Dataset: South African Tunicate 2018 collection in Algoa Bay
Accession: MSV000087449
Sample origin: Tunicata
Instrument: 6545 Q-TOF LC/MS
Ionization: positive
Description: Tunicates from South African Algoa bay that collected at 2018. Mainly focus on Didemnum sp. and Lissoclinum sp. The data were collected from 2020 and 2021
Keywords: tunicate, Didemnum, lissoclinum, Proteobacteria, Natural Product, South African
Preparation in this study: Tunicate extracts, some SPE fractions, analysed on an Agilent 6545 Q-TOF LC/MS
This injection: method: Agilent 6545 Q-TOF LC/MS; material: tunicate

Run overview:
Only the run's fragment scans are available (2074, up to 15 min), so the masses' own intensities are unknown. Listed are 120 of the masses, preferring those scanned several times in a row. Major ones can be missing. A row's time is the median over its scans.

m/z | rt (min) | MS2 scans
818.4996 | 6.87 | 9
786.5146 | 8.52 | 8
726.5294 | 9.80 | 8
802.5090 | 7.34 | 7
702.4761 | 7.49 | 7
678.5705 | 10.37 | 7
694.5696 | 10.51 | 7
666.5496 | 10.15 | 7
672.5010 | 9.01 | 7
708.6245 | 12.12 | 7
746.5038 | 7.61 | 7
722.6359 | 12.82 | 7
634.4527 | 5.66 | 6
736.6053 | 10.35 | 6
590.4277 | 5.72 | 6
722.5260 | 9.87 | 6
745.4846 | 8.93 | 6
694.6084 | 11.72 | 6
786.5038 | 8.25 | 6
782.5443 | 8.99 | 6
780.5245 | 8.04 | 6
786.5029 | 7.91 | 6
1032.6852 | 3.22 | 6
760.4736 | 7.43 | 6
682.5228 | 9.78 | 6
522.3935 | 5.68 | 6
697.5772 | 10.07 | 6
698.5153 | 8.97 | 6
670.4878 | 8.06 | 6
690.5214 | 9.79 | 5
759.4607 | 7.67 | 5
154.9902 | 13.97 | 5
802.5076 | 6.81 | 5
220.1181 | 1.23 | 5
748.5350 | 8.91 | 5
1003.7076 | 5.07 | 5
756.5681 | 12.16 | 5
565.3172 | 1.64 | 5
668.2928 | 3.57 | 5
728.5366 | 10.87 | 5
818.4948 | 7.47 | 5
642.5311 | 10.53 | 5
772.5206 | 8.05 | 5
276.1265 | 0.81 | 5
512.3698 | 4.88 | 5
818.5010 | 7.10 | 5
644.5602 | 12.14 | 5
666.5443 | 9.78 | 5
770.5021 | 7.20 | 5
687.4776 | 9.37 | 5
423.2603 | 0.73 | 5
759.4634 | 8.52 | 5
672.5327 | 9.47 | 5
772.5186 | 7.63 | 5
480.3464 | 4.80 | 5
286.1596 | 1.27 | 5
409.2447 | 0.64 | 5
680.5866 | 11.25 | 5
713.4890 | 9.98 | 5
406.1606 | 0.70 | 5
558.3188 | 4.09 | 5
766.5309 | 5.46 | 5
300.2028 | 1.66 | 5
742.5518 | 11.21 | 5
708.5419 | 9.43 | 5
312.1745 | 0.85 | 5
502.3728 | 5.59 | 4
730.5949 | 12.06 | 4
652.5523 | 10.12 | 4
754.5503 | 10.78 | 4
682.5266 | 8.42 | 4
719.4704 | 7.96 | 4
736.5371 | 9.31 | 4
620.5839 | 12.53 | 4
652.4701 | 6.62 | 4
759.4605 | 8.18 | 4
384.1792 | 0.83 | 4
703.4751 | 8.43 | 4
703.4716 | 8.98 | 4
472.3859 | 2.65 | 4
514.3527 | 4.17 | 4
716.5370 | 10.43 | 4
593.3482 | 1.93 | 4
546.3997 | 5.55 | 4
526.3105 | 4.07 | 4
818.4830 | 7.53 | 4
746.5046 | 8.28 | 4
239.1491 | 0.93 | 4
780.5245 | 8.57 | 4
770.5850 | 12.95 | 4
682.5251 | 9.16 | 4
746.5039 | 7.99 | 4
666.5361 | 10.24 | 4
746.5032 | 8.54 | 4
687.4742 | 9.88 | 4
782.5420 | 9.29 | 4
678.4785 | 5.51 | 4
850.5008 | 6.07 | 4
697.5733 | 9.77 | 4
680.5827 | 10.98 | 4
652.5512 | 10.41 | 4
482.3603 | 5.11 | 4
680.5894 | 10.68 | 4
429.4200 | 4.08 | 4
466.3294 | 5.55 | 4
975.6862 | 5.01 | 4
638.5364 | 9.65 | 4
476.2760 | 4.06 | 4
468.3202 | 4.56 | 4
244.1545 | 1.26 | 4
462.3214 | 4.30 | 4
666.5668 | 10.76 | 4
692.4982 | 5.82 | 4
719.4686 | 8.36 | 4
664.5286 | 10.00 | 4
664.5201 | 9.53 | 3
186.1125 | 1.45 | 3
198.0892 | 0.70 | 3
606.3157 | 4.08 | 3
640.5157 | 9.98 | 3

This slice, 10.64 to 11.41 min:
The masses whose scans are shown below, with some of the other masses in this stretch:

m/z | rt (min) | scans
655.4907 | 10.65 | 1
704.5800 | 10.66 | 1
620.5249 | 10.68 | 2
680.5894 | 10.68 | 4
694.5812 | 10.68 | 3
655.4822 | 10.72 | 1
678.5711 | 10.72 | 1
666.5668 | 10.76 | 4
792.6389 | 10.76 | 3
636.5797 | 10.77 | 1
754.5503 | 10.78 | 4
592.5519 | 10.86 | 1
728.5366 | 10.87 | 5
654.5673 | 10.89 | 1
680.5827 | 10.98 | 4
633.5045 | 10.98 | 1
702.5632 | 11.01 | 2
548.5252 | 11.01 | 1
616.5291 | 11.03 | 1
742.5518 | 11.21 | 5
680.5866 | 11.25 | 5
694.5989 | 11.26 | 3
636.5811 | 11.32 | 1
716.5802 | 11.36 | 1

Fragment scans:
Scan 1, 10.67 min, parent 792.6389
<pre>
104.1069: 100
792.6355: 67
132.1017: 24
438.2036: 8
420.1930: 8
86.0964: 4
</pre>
Ion formula probably C47H86NO8+.
Peaks: m/z 104.1069 C5H14NO+ | m/z 132.1017 C6H14NO2+ | m/z 792.6355 C47H86NO8+ precursor

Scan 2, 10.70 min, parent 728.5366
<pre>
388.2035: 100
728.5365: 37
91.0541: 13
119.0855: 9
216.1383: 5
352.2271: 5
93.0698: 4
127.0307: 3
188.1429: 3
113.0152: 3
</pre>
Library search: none. Ranked ion formulas (unconfirmed): C44H75NO5P+, score 0.12. Low-mass fragments fit 119.0855 C9H11+, 91.0541 C7H7+.

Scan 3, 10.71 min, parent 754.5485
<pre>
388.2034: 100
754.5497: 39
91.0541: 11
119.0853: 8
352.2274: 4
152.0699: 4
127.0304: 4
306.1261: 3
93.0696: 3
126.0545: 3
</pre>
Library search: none. No confident formula. Low-mass fragments fit 119.0853 C9H11+, 91.0541 C7H7+.

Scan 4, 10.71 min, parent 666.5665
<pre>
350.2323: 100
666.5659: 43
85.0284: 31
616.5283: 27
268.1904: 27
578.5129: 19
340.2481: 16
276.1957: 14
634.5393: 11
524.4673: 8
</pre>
Ion formula probably C40H76NO6+. Confidence 0.85.
Peaks: m/z 85.0284 C4H5O2+ | m/z 268.1904 C15H26NO3+ | m/z 276.1957 C17H26NO2+ | m/z 340.2481 C19H34NO4+ | m/z 350.2323 C20H32NO4+ | m/z 524.4673 C32H62NO4+ | m/z 578.5129 C36H68NO4+ | m/z 616.5283 C39H70NO4+ | m/z 634.5393 C39H72NO5+ | m/z 666.5659 C40H76NO6+ precursor

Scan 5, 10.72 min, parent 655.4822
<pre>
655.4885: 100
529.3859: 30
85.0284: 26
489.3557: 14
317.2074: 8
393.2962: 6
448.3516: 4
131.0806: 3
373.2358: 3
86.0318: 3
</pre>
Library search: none. No confident formula. Low-mass fragments fit 131.0806 C5H11N2O2+, 85.0284 C4H5O2+.

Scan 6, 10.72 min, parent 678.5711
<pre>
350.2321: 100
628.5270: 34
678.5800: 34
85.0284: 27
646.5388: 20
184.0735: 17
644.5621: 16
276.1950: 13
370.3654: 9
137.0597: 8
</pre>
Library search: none. No confident formula. Low-mass fragments fit 85.0284 C4H5O2+.

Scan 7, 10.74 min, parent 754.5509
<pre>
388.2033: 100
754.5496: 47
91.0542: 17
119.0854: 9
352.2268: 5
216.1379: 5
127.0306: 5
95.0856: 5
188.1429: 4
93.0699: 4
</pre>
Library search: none. No confident formula. Low-mass fragments fit 119.0854 C9H11+, 91.0542 C7H7+. Often a marker: 91.0542 (benzyl or tropylium); isomers are possible.

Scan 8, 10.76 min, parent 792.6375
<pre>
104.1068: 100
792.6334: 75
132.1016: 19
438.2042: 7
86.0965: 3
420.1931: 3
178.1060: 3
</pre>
Ion formula probably C47H86NO8+.
Peaks: m/z 104.1068 C5H14NO+ | m/z 132.1016 C6H14NO2+ | m/z 792.6334 C47H86NO8+ precursor

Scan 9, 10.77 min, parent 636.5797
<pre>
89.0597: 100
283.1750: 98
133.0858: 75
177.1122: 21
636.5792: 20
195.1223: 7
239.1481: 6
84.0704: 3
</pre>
Ion formula probably C36H78NO7+. Confidence 0.68.
Peaks: m/z 195.1223 C8H19O5+ | m/z 239.1481 C10H23O6+ | m/z 283.1750 C12H27O7+ | m/z 636.5792 C36H78NO7+ precursor
Ranked candidates for C36H74O7 [M+NH4]+: CCCCCCCCCCCCOCCOCCOCCOCCOCCOCCOCCCCCCCCCCCC, p=9% | CCCCCCCCCCCCCCCCCCCCCCCCOCCOCCOCCOCCOCCOCCO (in silico), p=8% | not listed, p=83%

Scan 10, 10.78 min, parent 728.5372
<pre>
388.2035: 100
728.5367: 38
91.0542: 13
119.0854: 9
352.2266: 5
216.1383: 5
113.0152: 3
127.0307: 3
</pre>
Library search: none. Ranked ion formulas (unconfirmed): C44H75NO5P+, score 0.14. Low-mass fragments fit 119.0854 C9H11+, 91.0542 C7H7+.

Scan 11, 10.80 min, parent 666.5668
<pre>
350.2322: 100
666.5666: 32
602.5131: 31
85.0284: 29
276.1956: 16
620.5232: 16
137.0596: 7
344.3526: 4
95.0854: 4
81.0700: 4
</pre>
Ion formula probably C40H76NO6+. A better scan would help confirm this. Confidence 0.83.
Peaks: m/z 85.0284 C4H5O2+ | m/z 95.0854 C7H11+ | m/z 137.0596 C8H9O2+ | m/z 276.1956 C17H26NO2+ | m/z 344.3526 C21H46NO2+ | m/z 350.2322 C20H32NO4+ | m/z 602.5131 C38H68NO4+ | m/z 620.5232 C38H70NO5+ | m/z 666.5666 C40H76NO6+ precursor

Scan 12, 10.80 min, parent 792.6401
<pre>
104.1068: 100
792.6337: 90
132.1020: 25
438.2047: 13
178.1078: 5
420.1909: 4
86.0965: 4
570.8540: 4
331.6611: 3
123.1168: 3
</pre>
Ion formula probably C47H86NO8+.
Peaks: m/z 104.1068 C5H14NO+ | m/z 132.1020 C6H14NO2+ | m/z 178.1078 C7H16NO4+ | m/z 792.6337 C47H86NO8+ precursor

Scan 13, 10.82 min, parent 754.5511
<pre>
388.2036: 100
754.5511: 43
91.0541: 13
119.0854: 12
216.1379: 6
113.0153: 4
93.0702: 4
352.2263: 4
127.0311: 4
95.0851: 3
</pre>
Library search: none. No confident formula. Low-mass fragments fit 119.0854 C9H11+, 91.0541 C7H7+.

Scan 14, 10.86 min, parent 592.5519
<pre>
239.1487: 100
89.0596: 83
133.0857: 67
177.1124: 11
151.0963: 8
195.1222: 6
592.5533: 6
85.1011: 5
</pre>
C34H74NO6+; most likely C34H70O6 as [M+NH4]+. No structure assigned. Confidence 0.75.
Peaks: m/z 85.1011 C6H13+ | m/z 151.0963 C6H15O4+ | m/z 195.1222 C8H19O5+ | m/z 239.1487 C10H23O6+ | m/z 592.5533 C34H74NO6+ precursor
Ranked candidates for C34H70O6 [M+NH4]+: CCCCCCCCCCCCCCCCCCCCCCCCOCCOCCOCCOCCOCCO (in silico), p=12% | CCCCCCCCCCCCOCCOCCOCCOCCOCCOCCCCCCCCCCCC, p=12% | not listed, p=76%

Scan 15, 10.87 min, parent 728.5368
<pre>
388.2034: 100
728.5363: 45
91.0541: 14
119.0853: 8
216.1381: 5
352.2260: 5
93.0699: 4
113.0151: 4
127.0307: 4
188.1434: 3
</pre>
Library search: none. Ranked ion formulas (unconfirmed): C44H75NO5P+, score 0.12. Low-mass fragments fit 119.0853 C9H11+, 91.0541 C7H7+.

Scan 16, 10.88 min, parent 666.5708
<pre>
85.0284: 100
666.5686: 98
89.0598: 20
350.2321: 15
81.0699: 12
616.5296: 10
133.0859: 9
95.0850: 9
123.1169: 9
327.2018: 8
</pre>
Ion formula probably C40H76NO6+. A better scan would help confirm this. Confidence 0.72.
Peaks: m/z 81.0699 C6H9+ | m/z 85.0284 C4H5O2+ | m/z 95.0850 C7H11+ | m/z 123.1169 C9H15+ | m/z 350.2321 C20H32NO4+ | m/z 616.5296 C39H70NO4+ | m/z 666.5686 C40H76NO6+ precursor

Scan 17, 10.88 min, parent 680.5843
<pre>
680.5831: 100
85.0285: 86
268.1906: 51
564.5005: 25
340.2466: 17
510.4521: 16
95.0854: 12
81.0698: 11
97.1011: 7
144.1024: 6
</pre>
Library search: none. Ranked ion formulas (unconfirmed): C41H78NO6+, score 0.43. Low-mass fragments fit 144.1024 C7H14NO2+, 97.1011 C7H13+, 95.0854 C7H11+, 85.0285 C4H5O2+, 81.0698 C6H9+.

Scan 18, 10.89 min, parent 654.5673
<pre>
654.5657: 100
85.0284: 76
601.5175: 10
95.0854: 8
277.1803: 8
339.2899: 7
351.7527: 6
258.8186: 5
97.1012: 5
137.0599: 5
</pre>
Ion formula probably C39H76NO6+.
Peaks: m/z 85.0284 C4H5O2+ | m/z 95.0854 C7H11+ | m/z 97.1012 C7H13+ | m/z 137.0599 C8H9O2+ | m/z 277.1803 C17H25O3+ | m/z 339.2899 C21H39O3+ | m/z 601.5175 C39H69O4+ | m/z 654.5657 C39H76NO6+ precursor

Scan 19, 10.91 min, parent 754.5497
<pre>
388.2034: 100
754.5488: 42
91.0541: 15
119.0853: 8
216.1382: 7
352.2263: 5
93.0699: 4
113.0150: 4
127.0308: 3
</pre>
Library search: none. No confident formula. Low-mass fragments fit 119.0853 C9H11+, 91.0541 C7H7+.

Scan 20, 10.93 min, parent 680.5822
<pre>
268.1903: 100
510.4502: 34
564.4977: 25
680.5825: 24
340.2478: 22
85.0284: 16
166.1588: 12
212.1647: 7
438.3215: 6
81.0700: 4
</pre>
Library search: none. Ranked ion formulas (unconfirmed): C41H78NO6+, score 0.75. The first would be C41H74O6 as [M+NH4]+. If C41H78NO6+: assigned ions: 564.4977 C35H66NO4+, 510.4502 C31H60NO4+, 438.3215 C25H44NO5+, 340.2478 C19H34NO4+, 268.1903 C15H26NO3+, 212.1647 C12H22NO2+, 166.1588 C11H20N+, 85.0284 C4H5O2+.

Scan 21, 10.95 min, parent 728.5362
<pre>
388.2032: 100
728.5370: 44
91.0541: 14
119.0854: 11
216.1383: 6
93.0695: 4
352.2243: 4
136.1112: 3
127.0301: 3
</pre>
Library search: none. Ranked ion formulas (unconfirmed): C44H75NO5P+, score 0.11. Low-mass fragments fit 119.0854 C9H11+, 91.0541 C7H7+.

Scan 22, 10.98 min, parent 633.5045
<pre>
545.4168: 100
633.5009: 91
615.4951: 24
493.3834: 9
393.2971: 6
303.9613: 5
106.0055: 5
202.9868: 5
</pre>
Ion formula probably C34H69N2O8+. Confidence 0.63.
Peaks: m/z 393.2971 C19H41N2O6+ | m/z 493.3834 C25H53N2O7+ | m/z 545.4168 C29H57N2O7+ | m/z 615.4951 C34H67N2O7+ | m/z 633.5009 C34H69N2O8+ precursor
Ranked candidates for C34H68N2O8 [M+H]+: rhizochalin, CC(N)C(O)CCCCCCCC(=O)CCCCCCCCCCCCCCC(OC1OC(CO)C(O)C(O)C1O)C(C)N, p=46% | not listed, p=54%

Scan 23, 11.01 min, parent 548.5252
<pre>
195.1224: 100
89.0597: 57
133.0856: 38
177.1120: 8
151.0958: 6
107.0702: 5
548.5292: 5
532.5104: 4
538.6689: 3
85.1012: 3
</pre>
Ion formula probably C32H70NO5+. Confidence 0.56.
Peaks: m/z 107.0702 C4H11O3+ | m/z 151.0958 C6H15O4+ | m/z 195.1224 C8H19O5+ | m/z 548.5292 C32H70NO5+ precursor
Ranked candidates for C32H66O5 [M+NH4]+: CCCCCCCCCCCCCCCCCCCCCCCCOCCOCCOCCOCCO (in silico), p=15% | not listed, p=85%

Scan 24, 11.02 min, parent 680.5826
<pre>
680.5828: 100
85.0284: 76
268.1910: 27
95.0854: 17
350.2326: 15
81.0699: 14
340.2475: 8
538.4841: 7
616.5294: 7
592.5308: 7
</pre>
Ion formula probably C41H78NO6+. Confidence 0.51.
Peaks: m/z 81.0699 C6H9+ | m/z 85.0284 C4H5O2+ | m/z 95.0854 C7H11+ | m/z 268.1910 C15H26NO3+ | m/z 340.2475 C19H34NO4+ | m/z 350.2326 C20H32NO4+ | m/z 538.4841 C33H64NO4+ | m/z 592.5308 C37H70NO4+ | m/z 616.5294 C39H70NO4+ | m/z 680.5828 C41H78NO6+ precursor

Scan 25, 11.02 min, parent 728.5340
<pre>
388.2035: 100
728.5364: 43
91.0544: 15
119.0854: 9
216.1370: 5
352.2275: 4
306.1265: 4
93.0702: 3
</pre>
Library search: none. No confident formula. Low-mass fragments fit 119.0854 C9H11+, 91.0544 C7H7+.

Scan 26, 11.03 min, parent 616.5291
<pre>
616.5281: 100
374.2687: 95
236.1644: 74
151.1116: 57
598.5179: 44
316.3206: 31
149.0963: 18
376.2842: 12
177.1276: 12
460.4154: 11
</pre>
Ion formula probably C39H70NO4+. Confidence 0.61.
Peaks: m/z 149.0963 C10H13O+ | m/z 151.1116 C10H15O+ | m/z 177.1276 C12H17O+ | m/z 236.1644 C14H22NO2+ | m/z 316.3206 C19H42NO2+ | m/z 374.2687 C23H36NO3+ | m/z 376.2842 C23H38NO3+ | m/z 460.4154 C30H54NO2+ | m/z 598.5179 C39H68NO3+ | m/z 616.5281 C39H70NO4+ precursor

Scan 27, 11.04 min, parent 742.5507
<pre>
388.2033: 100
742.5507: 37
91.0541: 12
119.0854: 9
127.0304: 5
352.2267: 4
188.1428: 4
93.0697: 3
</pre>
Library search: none. No confident formula. Low-mass fragments fit 119.0854 C9H11+, 91.0541 C7H7+.

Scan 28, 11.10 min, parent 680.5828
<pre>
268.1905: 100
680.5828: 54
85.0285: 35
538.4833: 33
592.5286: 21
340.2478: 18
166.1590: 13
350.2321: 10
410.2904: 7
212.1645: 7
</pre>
Ion formula probably C41H78NO6+. Confidence 0.59.
Peaks: m/z 85.0285 C4H5O2+ | m/z 166.1590 C11H20N+ | m/z 212.1645 C12H22NO2+ | m/z 268.1905 C15H26NO3+ | m/z 340.2478 C19H34NO4+ | m/z 350.2321 C20H32NO4+ | m/z 410.2904 C23H40NO5+ | m/z 538.4833 C33H64NO4+ | m/z 592.5286 C37H70NO4+ | m/z 680.5828 C41H78NO6+ precursor

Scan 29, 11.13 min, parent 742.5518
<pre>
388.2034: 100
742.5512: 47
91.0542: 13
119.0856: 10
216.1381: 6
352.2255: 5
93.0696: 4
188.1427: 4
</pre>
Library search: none. Ranked ion formulas (unconfirmed): C45H77NO5P+, score 0.10. Low-mass fragments fit 119.0856 C9H11+, 91.0542 C7H7+.

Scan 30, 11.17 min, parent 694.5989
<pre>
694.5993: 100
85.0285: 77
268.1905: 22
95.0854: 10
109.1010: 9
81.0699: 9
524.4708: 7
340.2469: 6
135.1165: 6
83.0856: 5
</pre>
C42H80NO6+; most likely C42H80NO6 as [M]+. No structure assigned. Confidence 0.74.
Peaks: m/z 81.0699 C6H9+ | m/z 83.0856 C6H11+ | m/z 85.0285 C4H5O2+ | m/z 95.0854 C7H11+ | m/z 109.1010 C8H13+ | m/z 135.1165 C10H15+ | m/z 268.1905 C15H26NO3+ | m/z 340.2469 C19H34NO4+ | m/z 694.5993 C42H80NO6+ precursor

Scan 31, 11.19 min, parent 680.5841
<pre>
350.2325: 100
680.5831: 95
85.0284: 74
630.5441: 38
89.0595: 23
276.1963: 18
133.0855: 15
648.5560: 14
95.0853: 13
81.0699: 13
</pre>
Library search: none. No confident formula. Neutral losses: CH4O to 648.5560. Low-mass fragments fit 95.0853 C7H11+, 89.0595 C4H9O2+, 85.0284 C4H5O2+, 81.0699 C6H9+. Often a marker: 89.0595 (polyethylene glycol unit); isomers are possible.

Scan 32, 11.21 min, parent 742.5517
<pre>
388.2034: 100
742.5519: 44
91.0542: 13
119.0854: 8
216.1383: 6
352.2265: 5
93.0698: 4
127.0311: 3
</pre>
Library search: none. Ranked ion formulas (unconfirmed): C45H77NO5P+, score 0.10. Low-mass fragments fit 119.0854 C9H11+, 91.0542 C7H7+.

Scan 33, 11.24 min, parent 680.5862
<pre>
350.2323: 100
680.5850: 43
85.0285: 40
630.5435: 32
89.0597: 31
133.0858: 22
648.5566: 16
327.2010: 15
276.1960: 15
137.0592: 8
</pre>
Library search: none. No confident formula. Low-mass fragments fit 89.0597 C4H9O2+, 85.0285 C4H5O2+. Often a marker: 89.0597 (polyethylene glycol unit); isomers are possible.

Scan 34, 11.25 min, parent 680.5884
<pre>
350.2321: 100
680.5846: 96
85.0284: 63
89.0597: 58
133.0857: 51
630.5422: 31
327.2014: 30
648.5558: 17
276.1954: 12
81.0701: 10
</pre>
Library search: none. No confident formula. Low-mass fragments fit 89.0597 C4H9O2+, 85.0284 C4H5O2+, 81.0701 C6H9+. Often a marker: 89.0597 (polyethylene glycol unit); isomers are possible.

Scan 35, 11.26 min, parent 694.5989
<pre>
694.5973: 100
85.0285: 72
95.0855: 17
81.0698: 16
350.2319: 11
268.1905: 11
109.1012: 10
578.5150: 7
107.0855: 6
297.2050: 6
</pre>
C42H80NO6+; most likely C42H80NO6 as [M]+. No structure assigned. A better scan would help confirm this. Confidence 0.74.
Peaks: m/z 81.0698 C6H9+ | m/z 85.0285 C4H5O2+ | m/z 95.0855 C7H11+ | m/z 107.0855 C8H11+ | m/z 109.1012 C8H13+ | m/z 268.1905 C15H26NO3+ | m/z 297.2050 C17H29O4+ | m/z 350.2319 C20H32NO4+ | m/z 578.5150 C36H68NO4+ | m/z 694.5973 C42H80NO6+ precursor

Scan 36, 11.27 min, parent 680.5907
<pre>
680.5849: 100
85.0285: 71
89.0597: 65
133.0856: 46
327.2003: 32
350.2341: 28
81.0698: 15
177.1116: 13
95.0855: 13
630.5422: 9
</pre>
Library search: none. No confident formula. Low-mass fragments fit 95.0855 C7H11+, 89.0597 C4H9O2+, 85.0285 C4H5O2+, 81.0698 C6H9+. Often a marker: 89.0597 (polyethylene glycol unit); isomers are possible.

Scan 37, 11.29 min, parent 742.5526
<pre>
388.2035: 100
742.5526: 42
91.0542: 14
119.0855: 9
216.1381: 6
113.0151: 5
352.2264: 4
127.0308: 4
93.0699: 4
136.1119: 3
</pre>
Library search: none. Ranked ion formulas (unconfirmed): C45H77NO5P+, score 0.12. Low-mass fragments fit 119.0855 C9H11+, 91.0542 C7H7+.

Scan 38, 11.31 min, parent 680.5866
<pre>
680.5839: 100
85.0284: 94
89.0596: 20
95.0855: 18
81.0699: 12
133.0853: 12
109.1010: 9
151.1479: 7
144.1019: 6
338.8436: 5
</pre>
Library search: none. No confident formula. Low-mass fragments fit 151.1479 C11H19+, 109.1010 C8H13+, 95.0855 C7H11+, 89.0596 C4H9O2+, 85.0284 C4H5O2+, 81.0699 C6H9+. Often a marker: 89.0596 (polyethylene glycol unit); isomers are possible.

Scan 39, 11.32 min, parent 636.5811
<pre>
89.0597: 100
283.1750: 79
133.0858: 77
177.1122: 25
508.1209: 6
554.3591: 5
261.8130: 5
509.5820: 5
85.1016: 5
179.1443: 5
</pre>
[M+NH4]+ of C36H74O7; a weak lead is CCCCCCCCCCCCCCCCCCOCCOCCOCCOCCOCCOCCOCCCCCC or something close to it. Confidence 0.52. Likely class: Organooxygen compounds.
Peaks: m/z 85.1016 C6H13+ | m/z 283.1750 C12H27O7+

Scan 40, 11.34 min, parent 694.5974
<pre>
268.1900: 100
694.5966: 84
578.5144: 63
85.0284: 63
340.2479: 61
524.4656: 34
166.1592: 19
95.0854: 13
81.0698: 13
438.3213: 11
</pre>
Ion formula probably C42H80NO6+. Confidence 0.79.
Peaks: m/z 81.0698 C6H9+ | m/z 85.0284 C4H5O2+ | m/z 95.0854 C7H11+ | m/z 166.1592 C11H20N+ | m/z 268.1900 C15H26NO3+ | m/z 340.2479 C19H34NO4+ | m/z 438.3213 C25H44NO5+ | m/z 524.4656 C32H62NO4+ | m/z 578.5144 C36H68NO4+ | m/z 694.5966 C42H80NO6+ precursor

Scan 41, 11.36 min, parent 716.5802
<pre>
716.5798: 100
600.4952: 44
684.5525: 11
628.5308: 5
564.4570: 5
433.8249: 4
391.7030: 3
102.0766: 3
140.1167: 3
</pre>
Ion formula probably C42H79NNaO6+. This ion alone may not settle the call. Confidence 0.77.
Peaks: m/z 564.4570 C32H63NNaO5+ | m/z 600.4952 C36H67NNaO4+ | m/z 684.5525 C41H75NNaO5+ | m/z 716.5798 C42H79NNaO6+ precursor

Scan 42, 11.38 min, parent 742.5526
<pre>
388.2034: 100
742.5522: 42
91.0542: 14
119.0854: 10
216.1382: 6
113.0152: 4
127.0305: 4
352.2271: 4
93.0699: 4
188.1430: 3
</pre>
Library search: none. Ranked ion formulas (unconfirmed): C45H77NO5P+, score 0.12. Low-mass fragments fit 119.0854 C9H11+, 91.0542 C7H7+.

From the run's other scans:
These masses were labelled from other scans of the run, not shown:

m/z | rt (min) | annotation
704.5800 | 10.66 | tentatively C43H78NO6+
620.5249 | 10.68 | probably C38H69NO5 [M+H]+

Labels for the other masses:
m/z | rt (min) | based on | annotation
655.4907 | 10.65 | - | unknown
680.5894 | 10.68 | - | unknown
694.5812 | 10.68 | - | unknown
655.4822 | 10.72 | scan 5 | unknown
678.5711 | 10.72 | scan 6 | unknown
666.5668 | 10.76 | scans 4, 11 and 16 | tentatively C40H76NO6+
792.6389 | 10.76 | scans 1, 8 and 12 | tentatively C47H86NO8+
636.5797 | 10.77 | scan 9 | tentatively C36H78NO7+
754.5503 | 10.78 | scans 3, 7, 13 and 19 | unknown
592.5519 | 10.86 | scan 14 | probably C34H70O6 [M+NH4]+
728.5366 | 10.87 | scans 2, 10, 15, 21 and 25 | unknown
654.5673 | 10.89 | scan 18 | tentatively C39H76NO6+
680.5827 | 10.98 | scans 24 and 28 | tentatively C41H78NO6+
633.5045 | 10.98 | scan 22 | tentatively C34H69N2O8+
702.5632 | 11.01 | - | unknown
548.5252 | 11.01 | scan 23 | tentatively C32H70NO5+
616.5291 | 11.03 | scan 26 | tentatively C39H70NO4+
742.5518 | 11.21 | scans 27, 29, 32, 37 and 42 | unknown
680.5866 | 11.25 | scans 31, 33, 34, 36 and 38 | unknown
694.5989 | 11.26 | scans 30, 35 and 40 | probably C42H80NO6 [M]+
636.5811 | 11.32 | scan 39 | tentatively CCCCCCCCCCCCCCCCCCOCCOCCOCCOCCOCCOCCOCCCCCC or an isomer, C36H74O7 [M+NH4]+, usually a lab contaminant
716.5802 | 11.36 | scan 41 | tentatively C42H79NNaO6+